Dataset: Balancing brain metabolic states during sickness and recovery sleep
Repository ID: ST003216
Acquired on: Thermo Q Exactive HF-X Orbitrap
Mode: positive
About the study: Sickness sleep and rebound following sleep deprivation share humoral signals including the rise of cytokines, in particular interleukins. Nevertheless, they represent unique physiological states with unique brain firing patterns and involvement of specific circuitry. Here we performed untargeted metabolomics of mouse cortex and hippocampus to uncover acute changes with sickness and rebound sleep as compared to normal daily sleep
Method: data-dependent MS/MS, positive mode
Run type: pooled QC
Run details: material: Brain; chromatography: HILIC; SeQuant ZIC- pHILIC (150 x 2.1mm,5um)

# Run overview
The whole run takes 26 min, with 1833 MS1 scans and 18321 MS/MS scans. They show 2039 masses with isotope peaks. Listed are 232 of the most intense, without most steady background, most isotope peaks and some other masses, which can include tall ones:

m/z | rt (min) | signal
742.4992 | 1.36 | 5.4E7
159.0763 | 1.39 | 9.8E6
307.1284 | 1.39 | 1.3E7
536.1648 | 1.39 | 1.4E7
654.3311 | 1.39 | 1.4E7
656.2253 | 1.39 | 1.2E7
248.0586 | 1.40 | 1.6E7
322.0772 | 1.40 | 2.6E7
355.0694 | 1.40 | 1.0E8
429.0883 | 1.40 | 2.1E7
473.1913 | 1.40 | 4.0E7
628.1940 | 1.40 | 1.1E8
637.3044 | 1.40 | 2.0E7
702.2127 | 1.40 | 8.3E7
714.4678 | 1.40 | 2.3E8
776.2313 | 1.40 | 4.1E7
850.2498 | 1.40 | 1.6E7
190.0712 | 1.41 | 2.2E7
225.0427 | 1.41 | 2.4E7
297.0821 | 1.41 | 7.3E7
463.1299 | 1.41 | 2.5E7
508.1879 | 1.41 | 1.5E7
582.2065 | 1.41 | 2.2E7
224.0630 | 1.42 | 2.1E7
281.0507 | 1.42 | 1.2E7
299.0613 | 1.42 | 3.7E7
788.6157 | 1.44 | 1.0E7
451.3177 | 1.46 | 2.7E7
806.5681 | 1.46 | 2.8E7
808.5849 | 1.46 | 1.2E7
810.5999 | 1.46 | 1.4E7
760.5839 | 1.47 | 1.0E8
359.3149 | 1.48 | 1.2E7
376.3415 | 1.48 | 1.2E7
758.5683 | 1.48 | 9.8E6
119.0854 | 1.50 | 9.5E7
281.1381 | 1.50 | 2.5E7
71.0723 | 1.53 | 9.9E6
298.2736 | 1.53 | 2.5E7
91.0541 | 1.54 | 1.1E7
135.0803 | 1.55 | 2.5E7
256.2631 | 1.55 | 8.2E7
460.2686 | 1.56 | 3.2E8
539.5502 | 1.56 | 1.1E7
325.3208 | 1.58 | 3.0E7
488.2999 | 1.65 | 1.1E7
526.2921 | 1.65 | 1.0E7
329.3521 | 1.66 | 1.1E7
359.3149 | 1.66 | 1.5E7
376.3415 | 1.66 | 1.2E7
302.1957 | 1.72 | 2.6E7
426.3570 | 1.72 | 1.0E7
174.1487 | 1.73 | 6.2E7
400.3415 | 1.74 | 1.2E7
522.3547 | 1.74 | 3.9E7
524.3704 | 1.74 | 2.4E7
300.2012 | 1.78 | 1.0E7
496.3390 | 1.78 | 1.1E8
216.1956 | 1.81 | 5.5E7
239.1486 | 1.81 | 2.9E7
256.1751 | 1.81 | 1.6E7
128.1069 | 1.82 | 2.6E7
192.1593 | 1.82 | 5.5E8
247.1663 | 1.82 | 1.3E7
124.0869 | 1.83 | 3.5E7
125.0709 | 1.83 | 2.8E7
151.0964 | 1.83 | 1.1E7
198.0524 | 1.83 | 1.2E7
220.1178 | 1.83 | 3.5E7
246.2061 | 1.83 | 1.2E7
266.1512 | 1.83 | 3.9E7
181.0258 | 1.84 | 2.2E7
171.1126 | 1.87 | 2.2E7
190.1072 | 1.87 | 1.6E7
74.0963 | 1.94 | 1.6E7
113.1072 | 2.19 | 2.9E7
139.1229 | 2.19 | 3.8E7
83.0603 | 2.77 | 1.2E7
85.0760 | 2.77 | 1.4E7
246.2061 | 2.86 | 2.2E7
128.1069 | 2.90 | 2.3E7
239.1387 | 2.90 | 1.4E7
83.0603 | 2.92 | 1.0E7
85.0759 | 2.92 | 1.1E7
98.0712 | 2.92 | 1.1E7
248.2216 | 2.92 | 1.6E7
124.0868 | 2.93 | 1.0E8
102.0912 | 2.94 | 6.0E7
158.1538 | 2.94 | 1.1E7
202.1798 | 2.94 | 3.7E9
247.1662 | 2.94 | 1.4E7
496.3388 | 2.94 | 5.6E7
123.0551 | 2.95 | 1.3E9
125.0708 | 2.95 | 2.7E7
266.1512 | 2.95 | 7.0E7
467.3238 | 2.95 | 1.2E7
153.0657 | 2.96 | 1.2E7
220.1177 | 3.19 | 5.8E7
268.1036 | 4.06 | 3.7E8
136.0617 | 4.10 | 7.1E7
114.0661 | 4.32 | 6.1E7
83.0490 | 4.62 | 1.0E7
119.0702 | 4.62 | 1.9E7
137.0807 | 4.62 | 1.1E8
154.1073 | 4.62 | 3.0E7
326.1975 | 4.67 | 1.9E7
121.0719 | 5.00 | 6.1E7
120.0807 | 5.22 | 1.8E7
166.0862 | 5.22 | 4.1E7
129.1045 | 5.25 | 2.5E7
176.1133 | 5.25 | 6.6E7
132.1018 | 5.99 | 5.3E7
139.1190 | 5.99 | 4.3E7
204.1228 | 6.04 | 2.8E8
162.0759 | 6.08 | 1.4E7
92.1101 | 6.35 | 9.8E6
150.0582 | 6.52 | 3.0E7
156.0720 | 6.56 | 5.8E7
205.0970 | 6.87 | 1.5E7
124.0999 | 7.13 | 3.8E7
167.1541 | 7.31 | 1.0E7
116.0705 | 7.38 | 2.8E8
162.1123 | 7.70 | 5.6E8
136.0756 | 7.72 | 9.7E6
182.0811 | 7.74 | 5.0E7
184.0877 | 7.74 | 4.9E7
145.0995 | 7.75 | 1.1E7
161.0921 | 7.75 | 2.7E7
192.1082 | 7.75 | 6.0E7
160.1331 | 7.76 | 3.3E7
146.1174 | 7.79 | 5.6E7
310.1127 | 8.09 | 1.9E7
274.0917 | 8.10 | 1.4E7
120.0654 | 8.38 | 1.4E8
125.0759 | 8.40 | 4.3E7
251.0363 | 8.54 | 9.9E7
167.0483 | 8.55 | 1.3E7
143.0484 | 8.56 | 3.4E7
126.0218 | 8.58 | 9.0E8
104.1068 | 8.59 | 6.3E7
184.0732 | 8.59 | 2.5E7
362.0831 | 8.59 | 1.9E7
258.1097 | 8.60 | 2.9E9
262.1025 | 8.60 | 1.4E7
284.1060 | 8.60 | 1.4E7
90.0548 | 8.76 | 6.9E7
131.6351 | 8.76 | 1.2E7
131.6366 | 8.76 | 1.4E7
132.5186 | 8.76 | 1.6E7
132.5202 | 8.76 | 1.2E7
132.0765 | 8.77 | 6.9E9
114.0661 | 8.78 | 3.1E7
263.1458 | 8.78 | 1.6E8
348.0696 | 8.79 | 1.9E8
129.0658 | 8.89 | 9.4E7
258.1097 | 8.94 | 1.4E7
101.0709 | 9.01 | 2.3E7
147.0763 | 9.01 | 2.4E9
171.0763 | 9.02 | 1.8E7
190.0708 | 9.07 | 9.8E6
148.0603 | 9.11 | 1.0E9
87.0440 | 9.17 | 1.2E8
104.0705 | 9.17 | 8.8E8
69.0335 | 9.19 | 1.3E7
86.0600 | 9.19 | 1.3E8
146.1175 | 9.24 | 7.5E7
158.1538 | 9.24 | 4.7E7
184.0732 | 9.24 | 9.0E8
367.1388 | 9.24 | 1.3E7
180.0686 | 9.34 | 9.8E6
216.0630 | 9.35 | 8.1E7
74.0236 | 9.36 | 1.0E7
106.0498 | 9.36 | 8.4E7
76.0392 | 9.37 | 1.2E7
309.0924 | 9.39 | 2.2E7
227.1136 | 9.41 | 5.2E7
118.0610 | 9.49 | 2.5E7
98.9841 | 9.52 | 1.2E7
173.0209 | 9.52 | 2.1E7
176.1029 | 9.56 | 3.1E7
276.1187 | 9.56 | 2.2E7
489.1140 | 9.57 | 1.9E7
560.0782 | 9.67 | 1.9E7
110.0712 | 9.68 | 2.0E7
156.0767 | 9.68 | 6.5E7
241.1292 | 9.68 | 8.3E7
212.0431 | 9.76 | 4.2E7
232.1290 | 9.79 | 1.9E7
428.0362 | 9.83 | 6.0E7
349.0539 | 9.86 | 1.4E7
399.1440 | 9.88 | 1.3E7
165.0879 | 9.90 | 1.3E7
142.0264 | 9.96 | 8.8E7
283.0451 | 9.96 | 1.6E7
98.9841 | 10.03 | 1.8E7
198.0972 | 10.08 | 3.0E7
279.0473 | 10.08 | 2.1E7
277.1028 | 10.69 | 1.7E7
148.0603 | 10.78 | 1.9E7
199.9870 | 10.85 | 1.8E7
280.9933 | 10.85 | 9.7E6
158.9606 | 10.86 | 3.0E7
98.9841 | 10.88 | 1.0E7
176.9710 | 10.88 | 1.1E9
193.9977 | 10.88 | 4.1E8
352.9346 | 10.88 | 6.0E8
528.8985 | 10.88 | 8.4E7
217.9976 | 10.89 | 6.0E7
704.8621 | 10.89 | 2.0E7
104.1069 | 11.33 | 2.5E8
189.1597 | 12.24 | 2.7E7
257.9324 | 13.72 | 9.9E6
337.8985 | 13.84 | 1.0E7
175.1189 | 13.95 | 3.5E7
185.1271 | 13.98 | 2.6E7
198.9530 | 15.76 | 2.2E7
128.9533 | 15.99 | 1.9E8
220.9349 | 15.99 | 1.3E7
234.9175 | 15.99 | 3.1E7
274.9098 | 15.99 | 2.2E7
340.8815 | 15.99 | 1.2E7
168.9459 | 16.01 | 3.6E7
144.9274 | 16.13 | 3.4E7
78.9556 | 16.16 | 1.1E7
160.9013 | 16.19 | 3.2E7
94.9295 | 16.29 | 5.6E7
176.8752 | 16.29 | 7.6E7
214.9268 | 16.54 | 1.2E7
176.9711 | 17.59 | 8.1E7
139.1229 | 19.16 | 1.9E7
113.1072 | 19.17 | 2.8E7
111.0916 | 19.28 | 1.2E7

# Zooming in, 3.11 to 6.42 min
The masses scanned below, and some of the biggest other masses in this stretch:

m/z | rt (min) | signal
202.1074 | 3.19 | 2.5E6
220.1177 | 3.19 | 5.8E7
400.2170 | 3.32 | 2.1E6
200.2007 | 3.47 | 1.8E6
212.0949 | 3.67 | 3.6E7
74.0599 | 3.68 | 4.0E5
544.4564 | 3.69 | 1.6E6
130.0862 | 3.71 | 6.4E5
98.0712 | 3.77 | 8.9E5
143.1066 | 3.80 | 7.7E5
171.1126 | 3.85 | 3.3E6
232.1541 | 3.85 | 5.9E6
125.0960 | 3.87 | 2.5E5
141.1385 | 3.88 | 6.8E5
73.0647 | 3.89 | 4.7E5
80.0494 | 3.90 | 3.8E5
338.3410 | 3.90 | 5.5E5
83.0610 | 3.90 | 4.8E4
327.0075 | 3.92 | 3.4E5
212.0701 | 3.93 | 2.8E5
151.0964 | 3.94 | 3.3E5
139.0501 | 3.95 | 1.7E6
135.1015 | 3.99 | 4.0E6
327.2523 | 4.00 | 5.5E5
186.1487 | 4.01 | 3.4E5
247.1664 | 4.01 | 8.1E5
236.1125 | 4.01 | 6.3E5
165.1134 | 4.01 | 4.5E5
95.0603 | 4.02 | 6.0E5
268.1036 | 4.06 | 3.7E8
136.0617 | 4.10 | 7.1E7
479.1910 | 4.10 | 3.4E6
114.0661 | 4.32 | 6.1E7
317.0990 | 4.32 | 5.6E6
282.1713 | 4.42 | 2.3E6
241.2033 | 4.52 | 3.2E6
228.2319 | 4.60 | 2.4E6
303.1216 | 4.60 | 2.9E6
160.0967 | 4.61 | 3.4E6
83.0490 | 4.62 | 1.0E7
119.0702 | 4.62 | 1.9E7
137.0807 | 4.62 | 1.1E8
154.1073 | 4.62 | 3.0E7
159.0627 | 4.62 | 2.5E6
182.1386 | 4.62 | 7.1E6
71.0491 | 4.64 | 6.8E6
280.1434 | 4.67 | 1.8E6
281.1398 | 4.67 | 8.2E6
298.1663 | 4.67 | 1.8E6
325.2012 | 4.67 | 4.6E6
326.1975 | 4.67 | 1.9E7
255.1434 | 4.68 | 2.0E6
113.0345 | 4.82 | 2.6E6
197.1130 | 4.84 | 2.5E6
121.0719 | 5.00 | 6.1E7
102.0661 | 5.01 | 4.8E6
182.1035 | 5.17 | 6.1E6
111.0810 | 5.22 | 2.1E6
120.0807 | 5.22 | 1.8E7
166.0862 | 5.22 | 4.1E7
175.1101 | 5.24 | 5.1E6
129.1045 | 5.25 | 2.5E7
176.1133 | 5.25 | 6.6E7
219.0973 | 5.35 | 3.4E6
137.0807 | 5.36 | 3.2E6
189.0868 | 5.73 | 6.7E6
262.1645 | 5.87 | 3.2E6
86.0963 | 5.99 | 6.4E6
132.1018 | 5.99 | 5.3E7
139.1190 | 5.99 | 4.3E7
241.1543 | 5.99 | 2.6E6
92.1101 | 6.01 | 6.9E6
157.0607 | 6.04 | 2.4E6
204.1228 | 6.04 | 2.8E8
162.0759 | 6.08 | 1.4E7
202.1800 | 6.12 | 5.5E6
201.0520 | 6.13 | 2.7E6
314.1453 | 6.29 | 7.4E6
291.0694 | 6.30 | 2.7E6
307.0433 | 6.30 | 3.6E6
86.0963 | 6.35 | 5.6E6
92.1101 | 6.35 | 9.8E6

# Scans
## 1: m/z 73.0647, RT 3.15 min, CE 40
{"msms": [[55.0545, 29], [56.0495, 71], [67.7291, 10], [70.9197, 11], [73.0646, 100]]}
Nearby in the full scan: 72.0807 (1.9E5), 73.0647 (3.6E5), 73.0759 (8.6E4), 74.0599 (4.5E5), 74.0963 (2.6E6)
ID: Likely formula C4H8O ([M+H]+, ion C4H9O+).

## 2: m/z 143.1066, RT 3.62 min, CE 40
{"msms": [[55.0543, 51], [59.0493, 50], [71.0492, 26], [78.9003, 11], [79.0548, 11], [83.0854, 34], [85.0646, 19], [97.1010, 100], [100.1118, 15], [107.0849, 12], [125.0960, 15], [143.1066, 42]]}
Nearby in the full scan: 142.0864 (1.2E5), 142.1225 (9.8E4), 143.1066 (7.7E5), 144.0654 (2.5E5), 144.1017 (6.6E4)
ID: Likely formula C8H14O2 ([M+H]+, ion C8H15O2+).
Peak formulas, by exact mass: 55.0543 = C4H7+ loss of C4H8O2; 59.0493 = C3H7O+ loss of C5H8O; 71.0492 = C4H7O+ loss of C4H8O; 79.0548 = C6H7+; 83.0854 = C6H11+ loss of C2H4O2; 85.0646 = C5H9O+ loss of C3H6O; 97.1010 = C7H13+ loss of CH2O2; 107.0849 = C8H11+ loss of 2 H2O; 125.0960 = C8H13O+ loss of H2O; 143.1066 = C8H15O2+ precursor

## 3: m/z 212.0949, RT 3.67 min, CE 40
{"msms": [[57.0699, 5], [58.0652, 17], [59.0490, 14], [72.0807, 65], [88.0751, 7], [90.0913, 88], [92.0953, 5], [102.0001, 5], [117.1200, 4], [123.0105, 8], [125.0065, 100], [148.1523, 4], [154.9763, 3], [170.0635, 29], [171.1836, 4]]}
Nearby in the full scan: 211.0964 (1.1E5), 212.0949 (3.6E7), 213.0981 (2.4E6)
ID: Likely formula C7H17NO4S ([M+H]+, ion C7H18NO4S+). Likely class: Organic sulfonic acids and derivatives.
Ranked candidates for C7H17NO4S [M+H]+: 0.34 C[N+](C)(CCO)CCCS(=O)(=O)[O-]; 0.04 CCN(CCO)CCCS(=O)(=O)O (in silico); 0.62 not listed
Peak formulas, by exact mass: 57.0699 = C4H9+; 58.0652 = C3H8N+; 59.0490 = C3H7O+; 72.0807 = C4H10N+; 88.0751 = C4H10NO+; 90.0913 = C4H12NO+; 102.0001 = C3H4NOS+; 123.0105 = C3H7O3S+ loss of C4H11NO

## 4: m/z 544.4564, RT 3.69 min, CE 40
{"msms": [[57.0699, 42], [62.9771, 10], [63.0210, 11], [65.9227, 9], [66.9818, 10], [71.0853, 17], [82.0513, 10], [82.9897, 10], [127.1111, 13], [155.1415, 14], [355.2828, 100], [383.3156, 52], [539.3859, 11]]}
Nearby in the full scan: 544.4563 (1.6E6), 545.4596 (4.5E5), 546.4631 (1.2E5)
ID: Likely formula C31H58O6 ([M+NH4]+, ion C31H62NO6+). Likely class: Glycerolipids.
Peak formulas, by exact mass: 57.0699 = C4H9+; 71.0853 = C5H11+; 127.1111 = C8H15O+; 355.2828 = C21H39O4+; 383.3156 = C23H43O4+

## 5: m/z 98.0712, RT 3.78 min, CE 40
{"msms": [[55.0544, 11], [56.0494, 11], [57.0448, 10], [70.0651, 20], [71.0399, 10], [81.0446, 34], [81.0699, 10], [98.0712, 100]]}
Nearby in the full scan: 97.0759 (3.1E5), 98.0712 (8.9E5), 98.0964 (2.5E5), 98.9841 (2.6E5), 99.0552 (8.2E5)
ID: Ion formula C4H8N3+; adduct and structure open.
Peak formulas, by exact mass: 56.0494 = C3H6N+ loss of CH2N2; 57.0448 = C2H5N2+ loss of C2H3N; 81.0446 = C4H5N2+ loss of NH3; 98.0712 = C4H8N3+ precursor

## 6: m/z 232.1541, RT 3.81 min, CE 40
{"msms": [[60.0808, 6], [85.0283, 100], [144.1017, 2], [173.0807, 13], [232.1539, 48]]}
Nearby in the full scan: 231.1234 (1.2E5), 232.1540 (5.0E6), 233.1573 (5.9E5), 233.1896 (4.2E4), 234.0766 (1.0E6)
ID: [M]+ of CAR 4:0, C11H22NO4; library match, given at the level the spectrum supports. Class: acylcarnitine.
Peak formulas, by exact mass: 60.0808 = C3H10N+; 85.0283 = C4H5O2+; 144.1017 = C7H14NO2+ loss of C4H8O2; 173.0807 = C8H13O4+ loss of C3H9N; 232.1539 = C11H22NO4+ precursor

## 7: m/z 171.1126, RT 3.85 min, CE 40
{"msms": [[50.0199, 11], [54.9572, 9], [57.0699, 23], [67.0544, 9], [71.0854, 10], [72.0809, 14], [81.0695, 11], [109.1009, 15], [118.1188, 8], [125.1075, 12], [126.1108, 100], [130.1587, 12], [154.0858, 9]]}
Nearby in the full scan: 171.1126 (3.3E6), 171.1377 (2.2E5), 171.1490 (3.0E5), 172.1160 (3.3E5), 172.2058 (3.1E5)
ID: Ion formula probably C8H15N2O2+. Much of the strong signal is not assigned to this ion.

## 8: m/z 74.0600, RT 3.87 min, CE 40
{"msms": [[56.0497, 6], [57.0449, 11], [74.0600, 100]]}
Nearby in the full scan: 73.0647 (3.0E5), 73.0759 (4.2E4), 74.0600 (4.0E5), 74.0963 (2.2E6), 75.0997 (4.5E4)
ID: Likely formula C3H7NO ([M+H]+, ion C3H8NO+). The spectrum may be mixed.

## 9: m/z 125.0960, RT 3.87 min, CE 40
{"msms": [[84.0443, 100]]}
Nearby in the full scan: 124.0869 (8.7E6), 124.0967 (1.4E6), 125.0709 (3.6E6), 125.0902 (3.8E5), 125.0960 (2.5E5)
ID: Ion formula C8H13O+; adduct and structure open. Another ion of the same compound would help confirm this. The spectrum may be mixed.

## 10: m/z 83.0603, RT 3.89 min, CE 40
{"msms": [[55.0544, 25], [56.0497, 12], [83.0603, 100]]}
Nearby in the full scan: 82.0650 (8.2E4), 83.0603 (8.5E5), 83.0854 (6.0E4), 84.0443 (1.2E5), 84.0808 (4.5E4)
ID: Likely formula C4H6N2 ([M+H]+, ion C4H7N2+).

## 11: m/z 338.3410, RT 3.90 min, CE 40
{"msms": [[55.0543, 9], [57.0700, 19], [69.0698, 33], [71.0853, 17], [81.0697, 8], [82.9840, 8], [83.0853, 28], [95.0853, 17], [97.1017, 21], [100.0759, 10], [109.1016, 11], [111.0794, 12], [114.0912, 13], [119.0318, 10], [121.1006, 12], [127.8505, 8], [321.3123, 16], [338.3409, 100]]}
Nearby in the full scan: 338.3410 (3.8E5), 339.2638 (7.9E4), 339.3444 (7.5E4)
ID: Likely the lipid FA 22:1 amide (C22H43NO, [M+H]+).
Peak formulas, by exact mass: 55.0543 = C4H7+; 57.0700 = C4H9+; 69.0698 = C5H9+; 71.0853 = C5H11+; 81.0697 = C6H9+; 83.0853 = C6H11+; 95.0853 = C7H11+; 97.1017 = C7H13+; 100.0759 = C5H10NO+; 109.1016 = C8H13+; 111.0794 = C7H11O+; 114.0912 = C6H12NO+; 121.1006 = C9H13+; 338.3409 = C22H44NO+ precursor

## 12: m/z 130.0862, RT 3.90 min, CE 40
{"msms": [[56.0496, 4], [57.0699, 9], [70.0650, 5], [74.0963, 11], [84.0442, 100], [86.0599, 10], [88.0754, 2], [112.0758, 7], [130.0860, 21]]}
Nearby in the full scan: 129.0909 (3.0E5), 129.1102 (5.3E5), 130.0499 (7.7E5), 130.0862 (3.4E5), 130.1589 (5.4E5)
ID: Likely formula C6H11NO2 ([M+H]+, ion C6H12NO2+). The spectrum may be mixed.
Ranked candidates for C6H11NO2 [M+H]+: 0.31 Pipecolic acid, O=C(O)C1CCCCN1; 0.69 not listed
Peak formulas, by exact mass: 57.0699 = C4H9+ loss of C2H3NO2; 70.0650 = C4H8N+ loss of C2H4O2; 74.0963 = C4H12N+ loss of C2O2; 84.0442 = C4H6NO+ loss of C2H6O; 86.0599 = C4H8NO+ loss of C2H4O; 112.0758 = C6H10NO+ loss of H2O; 130.0860 = C6H12NO2+ precursor

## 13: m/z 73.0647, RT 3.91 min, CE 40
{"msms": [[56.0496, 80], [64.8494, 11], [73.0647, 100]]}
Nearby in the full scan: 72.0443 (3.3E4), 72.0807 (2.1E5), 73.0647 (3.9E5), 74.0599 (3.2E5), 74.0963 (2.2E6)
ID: Ion formula C4H9O+; adduct and structure open. This scan alone may not settle the call.

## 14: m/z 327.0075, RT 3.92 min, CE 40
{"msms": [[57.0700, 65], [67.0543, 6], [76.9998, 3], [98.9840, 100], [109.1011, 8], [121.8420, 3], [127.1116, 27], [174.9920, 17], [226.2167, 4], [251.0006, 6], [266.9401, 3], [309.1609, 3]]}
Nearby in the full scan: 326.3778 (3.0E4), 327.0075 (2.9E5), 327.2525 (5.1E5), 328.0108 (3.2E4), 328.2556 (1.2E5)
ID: Ion formula probably C9H19Cl3O4P+. The spectrum may be mixed.
Peak formulas, by exact mass: 57.0700 = C4H9+; 67.0543 = C5H7+; 109.1011 = C8H13+; 127.1116 = C8H15O+

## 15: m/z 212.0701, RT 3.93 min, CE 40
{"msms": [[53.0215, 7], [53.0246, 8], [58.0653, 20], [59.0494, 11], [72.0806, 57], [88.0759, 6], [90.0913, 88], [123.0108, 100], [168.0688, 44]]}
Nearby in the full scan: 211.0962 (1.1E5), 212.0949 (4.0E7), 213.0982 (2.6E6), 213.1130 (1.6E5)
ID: By mass alone: 90.0913 C4H12NO+, 88.0759 C4H10NO+, 72.0806 C4H10N+, 59.0494 C3H7O+, 58.0653 C3H8N+. Formula: undetermined. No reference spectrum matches. The spectrum may be mixed.

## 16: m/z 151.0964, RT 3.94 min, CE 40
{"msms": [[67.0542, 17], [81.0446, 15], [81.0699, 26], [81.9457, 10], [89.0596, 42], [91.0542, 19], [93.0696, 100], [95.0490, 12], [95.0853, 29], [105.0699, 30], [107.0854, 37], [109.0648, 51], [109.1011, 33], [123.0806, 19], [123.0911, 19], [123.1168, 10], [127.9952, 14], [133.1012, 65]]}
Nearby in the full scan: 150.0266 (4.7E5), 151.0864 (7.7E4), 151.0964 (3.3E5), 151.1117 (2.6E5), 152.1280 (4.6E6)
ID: Likely formula C6H14O4 ([M+H]+, ion C6H15O4+). Much of the strong signal is not assigned to this ion. The spectrum may be mixed.

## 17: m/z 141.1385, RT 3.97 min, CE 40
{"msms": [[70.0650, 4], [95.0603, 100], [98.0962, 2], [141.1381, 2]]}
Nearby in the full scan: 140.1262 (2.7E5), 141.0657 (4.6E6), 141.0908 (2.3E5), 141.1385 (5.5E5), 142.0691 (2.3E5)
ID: Likely formula C8H16N2 ([M+H]+, ion C8H17N2+). Much of the strong signal is not assigned to this ion. The spectrum may be mixed.

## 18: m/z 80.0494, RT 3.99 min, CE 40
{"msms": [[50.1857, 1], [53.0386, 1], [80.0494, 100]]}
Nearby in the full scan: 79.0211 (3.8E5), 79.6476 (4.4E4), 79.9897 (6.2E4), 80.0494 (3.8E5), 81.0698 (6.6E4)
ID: Ion formula C5H6N+; adduct and structure open. Possibly formed in the source.
Peak formulas, by exact mass: 53.0386 = C4H5+ loss of HCN; 80.0494 = C5H6N+ precursor

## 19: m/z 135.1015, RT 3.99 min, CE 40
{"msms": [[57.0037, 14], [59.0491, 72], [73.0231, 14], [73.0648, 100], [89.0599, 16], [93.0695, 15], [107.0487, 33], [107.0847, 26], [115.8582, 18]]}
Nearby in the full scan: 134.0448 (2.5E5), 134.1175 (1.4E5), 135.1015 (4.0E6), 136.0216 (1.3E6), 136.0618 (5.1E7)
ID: Likely formula C6H14O3 ([M+H]+, ion C6H15O3+).
Ranked candidates for C6H14O3 [M+H]+: 0.26 2-(2-Ethoxyethoxy)ethanol, CCOCCOCCO; 0.74 not listed
Peak formulas, by exact mass: 59.0491 = C3H7O+ loss of C3H8O2; 73.0648 = C4H9O+ loss of C2H6O2; 89.0599 = C4H9O2+ loss of C2H6O

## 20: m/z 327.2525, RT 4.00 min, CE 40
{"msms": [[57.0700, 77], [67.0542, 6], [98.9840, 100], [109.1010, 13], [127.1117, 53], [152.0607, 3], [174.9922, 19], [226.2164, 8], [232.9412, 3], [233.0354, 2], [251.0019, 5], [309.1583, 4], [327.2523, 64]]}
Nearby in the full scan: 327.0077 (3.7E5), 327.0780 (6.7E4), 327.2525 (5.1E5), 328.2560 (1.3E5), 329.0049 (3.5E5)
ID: Ion formula C19H35O4+; adduct and structure open. Possibly formed in the source.
Peak formulas, by exact mass: 57.0700 = C4H9+; 67.0542 = C5H7+; 109.1010 = C8H13+; 127.1117 = C8H15O+; 327.2523 = C19H35O4+ precursor

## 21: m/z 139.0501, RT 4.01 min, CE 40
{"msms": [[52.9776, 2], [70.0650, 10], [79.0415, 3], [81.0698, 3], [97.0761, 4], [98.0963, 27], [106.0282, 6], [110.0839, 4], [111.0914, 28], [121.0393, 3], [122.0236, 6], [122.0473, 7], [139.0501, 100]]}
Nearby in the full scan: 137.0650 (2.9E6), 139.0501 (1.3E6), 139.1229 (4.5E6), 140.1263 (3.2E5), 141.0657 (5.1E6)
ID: Likely formula C6H6N2O2 ([M+H]+, ion C6H7N2O2+). The spectrum may be mixed.

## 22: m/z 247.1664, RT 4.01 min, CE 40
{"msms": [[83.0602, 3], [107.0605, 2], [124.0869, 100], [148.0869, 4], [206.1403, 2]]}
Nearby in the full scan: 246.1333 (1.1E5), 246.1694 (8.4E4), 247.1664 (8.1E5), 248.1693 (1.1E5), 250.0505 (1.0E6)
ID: Ion formula probably C12H19N6+.
Peak formulas, by exact mass: 124.0869 = C6H10N3+; 148.0869 = C8H10N3+ loss of C4H9N3

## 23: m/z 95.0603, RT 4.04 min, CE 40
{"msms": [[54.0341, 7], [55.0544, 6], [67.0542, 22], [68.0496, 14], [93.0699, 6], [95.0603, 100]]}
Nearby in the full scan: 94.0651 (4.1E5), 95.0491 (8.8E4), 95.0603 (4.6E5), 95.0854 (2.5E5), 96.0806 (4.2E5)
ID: Ion formula C5H7N2+; adduct and structure open.

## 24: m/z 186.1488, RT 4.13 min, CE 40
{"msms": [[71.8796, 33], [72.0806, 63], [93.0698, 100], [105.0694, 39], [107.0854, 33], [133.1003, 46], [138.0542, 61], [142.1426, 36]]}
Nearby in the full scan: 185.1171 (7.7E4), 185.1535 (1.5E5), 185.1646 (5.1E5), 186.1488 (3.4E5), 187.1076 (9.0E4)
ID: Ion formula C10H20NO2+; adduct and structure open.
Ranked candidates for C10H16O2 [M+NH4]+: 0.15 Jasmine lactone, CCC=CCC1CCCC(=O)O1; 0.85 not listed
Peak formulas, by exact mass: 72.0806 = C4H10N+; 93.0698 = C7H9+; 105.0694 = C8H9+; 107.0854 = C8H11+; 133.1003 = C10H13+ loss of 2 H2O + NH3

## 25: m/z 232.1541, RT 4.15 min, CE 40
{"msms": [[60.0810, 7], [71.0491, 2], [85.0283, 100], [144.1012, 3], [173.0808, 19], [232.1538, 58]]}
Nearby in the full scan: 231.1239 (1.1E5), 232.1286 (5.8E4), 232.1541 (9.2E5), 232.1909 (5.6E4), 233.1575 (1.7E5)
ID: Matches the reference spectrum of CAR 4:0: C11H22NO4, ion [M]+.
Peak formulas, by exact mass: 60.0810 = C3H10N+; 71.0491 = C4H7O+; 85.0283 = C4H5O2+; 144.1012 = C7H14NO2+ loss of C4H8O2; 173.0808 = C8H13O4+ loss of C3H9N; 232.1538 = C11H22NO4+ precursor

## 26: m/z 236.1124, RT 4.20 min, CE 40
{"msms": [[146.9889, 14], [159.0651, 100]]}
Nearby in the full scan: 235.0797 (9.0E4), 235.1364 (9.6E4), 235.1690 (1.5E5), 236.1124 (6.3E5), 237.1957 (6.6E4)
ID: Ion formula C9H18NO6+; adduct and structure open.
Ranked candidates for C9H14O6 [M+NH4]+: 0.16 triacetin, CC(=O)OCC(COC(C)=O)OC(C)=O; 0.84 not listed
Peak formulas, by exact mass: 159.0651 = C7H11O4+ loss of C2H7NO2

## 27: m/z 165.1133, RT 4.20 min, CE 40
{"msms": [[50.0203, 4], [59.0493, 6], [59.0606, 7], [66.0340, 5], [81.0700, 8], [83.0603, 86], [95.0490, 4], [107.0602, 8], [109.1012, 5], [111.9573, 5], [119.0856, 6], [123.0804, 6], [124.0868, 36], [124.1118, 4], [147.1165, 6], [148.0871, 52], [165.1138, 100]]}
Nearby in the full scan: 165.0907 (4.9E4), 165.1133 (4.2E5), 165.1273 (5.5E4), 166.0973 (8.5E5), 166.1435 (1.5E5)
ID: Ion formula C8H13N4+; adduct and structure open.
Peak formulas, by exact mass: 59.0606 = C2H7N2+; 66.0340 = C4H4N+ loss of C4H9N3; 81.0700 = C6H9+ loss of C2H4N4; 83.0603 = C4H7N2+ loss of C4H6N2; 107.0602 = C6H7N2+ loss of C2H6N2; 124.0868 = C6H10N3+ loss of C2H3N; 148.0871 = C8H10N3+ loss of NH3; 165.1138 = C8H13N4+ precursor

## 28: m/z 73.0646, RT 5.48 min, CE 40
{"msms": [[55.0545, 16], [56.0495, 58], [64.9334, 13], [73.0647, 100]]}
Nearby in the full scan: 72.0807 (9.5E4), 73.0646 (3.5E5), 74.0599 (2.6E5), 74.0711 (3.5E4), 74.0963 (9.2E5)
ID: Likely formula C4H8O ([M+H]+, ion C4H9O+).

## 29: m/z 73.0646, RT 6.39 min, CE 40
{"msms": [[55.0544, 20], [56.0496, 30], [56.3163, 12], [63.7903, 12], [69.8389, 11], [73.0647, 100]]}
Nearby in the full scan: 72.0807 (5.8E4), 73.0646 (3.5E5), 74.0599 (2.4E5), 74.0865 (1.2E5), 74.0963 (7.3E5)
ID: Ion formula C4H9O+; adduct and structure open. Possibly formed in the source.

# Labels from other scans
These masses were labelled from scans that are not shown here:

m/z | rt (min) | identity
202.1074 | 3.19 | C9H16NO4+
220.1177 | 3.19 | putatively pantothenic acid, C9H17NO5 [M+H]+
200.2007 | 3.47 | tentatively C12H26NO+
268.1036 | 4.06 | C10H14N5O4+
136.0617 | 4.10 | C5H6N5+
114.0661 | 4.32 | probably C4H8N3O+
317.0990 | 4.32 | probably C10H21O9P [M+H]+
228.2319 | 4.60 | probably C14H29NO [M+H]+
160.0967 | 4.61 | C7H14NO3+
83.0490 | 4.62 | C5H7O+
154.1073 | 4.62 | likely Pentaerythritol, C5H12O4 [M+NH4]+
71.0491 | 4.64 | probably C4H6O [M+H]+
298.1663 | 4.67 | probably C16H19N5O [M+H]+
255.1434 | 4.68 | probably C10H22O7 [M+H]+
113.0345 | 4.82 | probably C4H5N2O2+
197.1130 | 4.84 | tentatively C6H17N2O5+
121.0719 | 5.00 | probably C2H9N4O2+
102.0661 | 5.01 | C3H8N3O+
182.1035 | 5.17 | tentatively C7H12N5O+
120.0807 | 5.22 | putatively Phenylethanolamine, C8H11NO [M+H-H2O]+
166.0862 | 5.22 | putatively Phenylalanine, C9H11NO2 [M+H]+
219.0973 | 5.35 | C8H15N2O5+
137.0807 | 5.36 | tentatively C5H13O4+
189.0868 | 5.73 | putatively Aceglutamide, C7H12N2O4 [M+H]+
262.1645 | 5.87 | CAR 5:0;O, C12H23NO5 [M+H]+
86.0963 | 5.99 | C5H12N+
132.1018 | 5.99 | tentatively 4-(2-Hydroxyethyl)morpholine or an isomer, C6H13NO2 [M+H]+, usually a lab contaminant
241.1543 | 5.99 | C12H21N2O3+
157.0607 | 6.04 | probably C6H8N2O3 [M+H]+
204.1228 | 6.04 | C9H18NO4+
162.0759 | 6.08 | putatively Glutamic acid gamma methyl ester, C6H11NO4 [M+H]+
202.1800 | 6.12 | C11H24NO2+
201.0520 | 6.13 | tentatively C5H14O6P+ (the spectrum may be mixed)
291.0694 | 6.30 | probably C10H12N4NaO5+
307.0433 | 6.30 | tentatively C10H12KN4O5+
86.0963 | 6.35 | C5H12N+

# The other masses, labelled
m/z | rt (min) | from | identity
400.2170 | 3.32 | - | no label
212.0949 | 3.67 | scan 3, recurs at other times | probably C7H17NO4S [M+H]+ (perhaps background, or a peak's tail)
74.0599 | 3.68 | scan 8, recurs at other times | probably C3H7NO [M+H]+ (the spectrum may be mixed) (perhaps background, or a peak's tail)
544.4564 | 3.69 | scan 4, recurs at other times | probably C31H58O6 [M+NH4]+ (perhaps background, or a peak's tail)
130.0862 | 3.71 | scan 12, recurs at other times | probably C6H11NO2 [M+H]+ (the spectrum may be mixed) (perhaps background, or a peak's tail)
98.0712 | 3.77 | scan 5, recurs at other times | C4H8N3+ (perhaps background, or a peak's tail)
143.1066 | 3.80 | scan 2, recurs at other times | probably C8H14O2 [M+H]+ (perhaps background, or a peak's tail)
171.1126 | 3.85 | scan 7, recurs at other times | tentatively C8H15N2O2+ (the spectrum may be mixed) (perhaps background, or a peak's tail)
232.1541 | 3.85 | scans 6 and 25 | putatively CAR 4:0, C11H22NO4 [M]+
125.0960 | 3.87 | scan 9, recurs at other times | probably C8H13O+ (the spectrum may be mixed) (perhaps background, or a peak's tail)
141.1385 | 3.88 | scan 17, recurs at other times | probably C8H16N2 [M+H]+ (the spectrum may be mixed) (perhaps background, or a peak's tail)
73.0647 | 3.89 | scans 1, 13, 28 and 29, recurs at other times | probably C4H8O [M+H]+ (perhaps background, or a peak's tail)
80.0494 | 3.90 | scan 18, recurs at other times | probably C5H6N+ (perhaps background, or a peak's tail)
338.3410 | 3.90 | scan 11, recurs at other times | likely FA 22:1 amide, C22H43NO [M+H]+, usually a lab contaminant (perhaps background, or a peak's tail)
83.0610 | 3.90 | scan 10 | probably C4H6N2 [M+H]+
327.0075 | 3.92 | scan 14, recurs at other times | tentatively C9H19Cl3O4P+ (the spectrum may be mixed) (perhaps background, or a peak's tail)
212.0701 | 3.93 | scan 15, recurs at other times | no label (perhaps background, or a peak's tail)
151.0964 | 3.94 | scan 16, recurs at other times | probably C6H14O4 [M+H]+ (the spectrum may be mixed) (perhaps background, or a peak's tail)
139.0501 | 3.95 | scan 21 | probably C6H6N2O2 [M+H]+ (the spectrum may be mixed)
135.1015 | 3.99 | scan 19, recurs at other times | probably C6H14O3 [M+H]+ (perhaps background, or a peak's tail)
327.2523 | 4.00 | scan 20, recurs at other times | probably C19H35O4+ (perhaps background, or a peak's tail)
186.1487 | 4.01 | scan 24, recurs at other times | C10H20NO2+ (perhaps background, or a peak's tail)
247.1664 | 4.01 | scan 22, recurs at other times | tentatively C12H19N6+ (perhaps background, or a peak's tail)
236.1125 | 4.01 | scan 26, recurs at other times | C9H18NO6+ (perhaps background, or a peak's tail)
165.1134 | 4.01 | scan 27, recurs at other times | C8H13N4+ (perhaps background, or a peak's tail)
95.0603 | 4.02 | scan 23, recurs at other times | probably C5H7N2+ (perhaps background, or a peak's tail)
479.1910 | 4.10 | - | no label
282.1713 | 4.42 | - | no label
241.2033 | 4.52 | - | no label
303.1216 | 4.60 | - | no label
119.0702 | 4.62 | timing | probably [M+H-H2O]+ of the molecule that gives 154.1073 (likely Pentaerythritol)
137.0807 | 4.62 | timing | probably [M+H]+ of the molecule that gives 154.1073 (likely Pentaerythritol)
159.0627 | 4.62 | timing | probably [M+Na]+ of the molecule that gives 154.1073 (likely Pentaerythritol)
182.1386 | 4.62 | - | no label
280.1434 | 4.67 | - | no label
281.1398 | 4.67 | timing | probably [M+H-NH3]+ of the molecule that gives 298.1663 (C16H19N5O)
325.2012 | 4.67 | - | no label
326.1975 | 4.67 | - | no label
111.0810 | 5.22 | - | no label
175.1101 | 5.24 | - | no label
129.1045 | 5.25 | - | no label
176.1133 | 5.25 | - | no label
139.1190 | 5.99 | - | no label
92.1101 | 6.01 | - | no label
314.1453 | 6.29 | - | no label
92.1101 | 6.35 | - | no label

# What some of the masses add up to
- At 4.62 min, 4 masses probably come from one molecule, likely Pentaerythritol (C5H12O4): 154.1073 [M+NH4]+, 137.0807 [M+H]+, 159.0627 [M+Na]+ and 119.0702 [M+H-H2O]+.
- At 4.67 min, 2 masses probably come from one molecule, C16H19N5O: 298.1663 [M+H]+ and 281.1398 [M+H-NH3]+.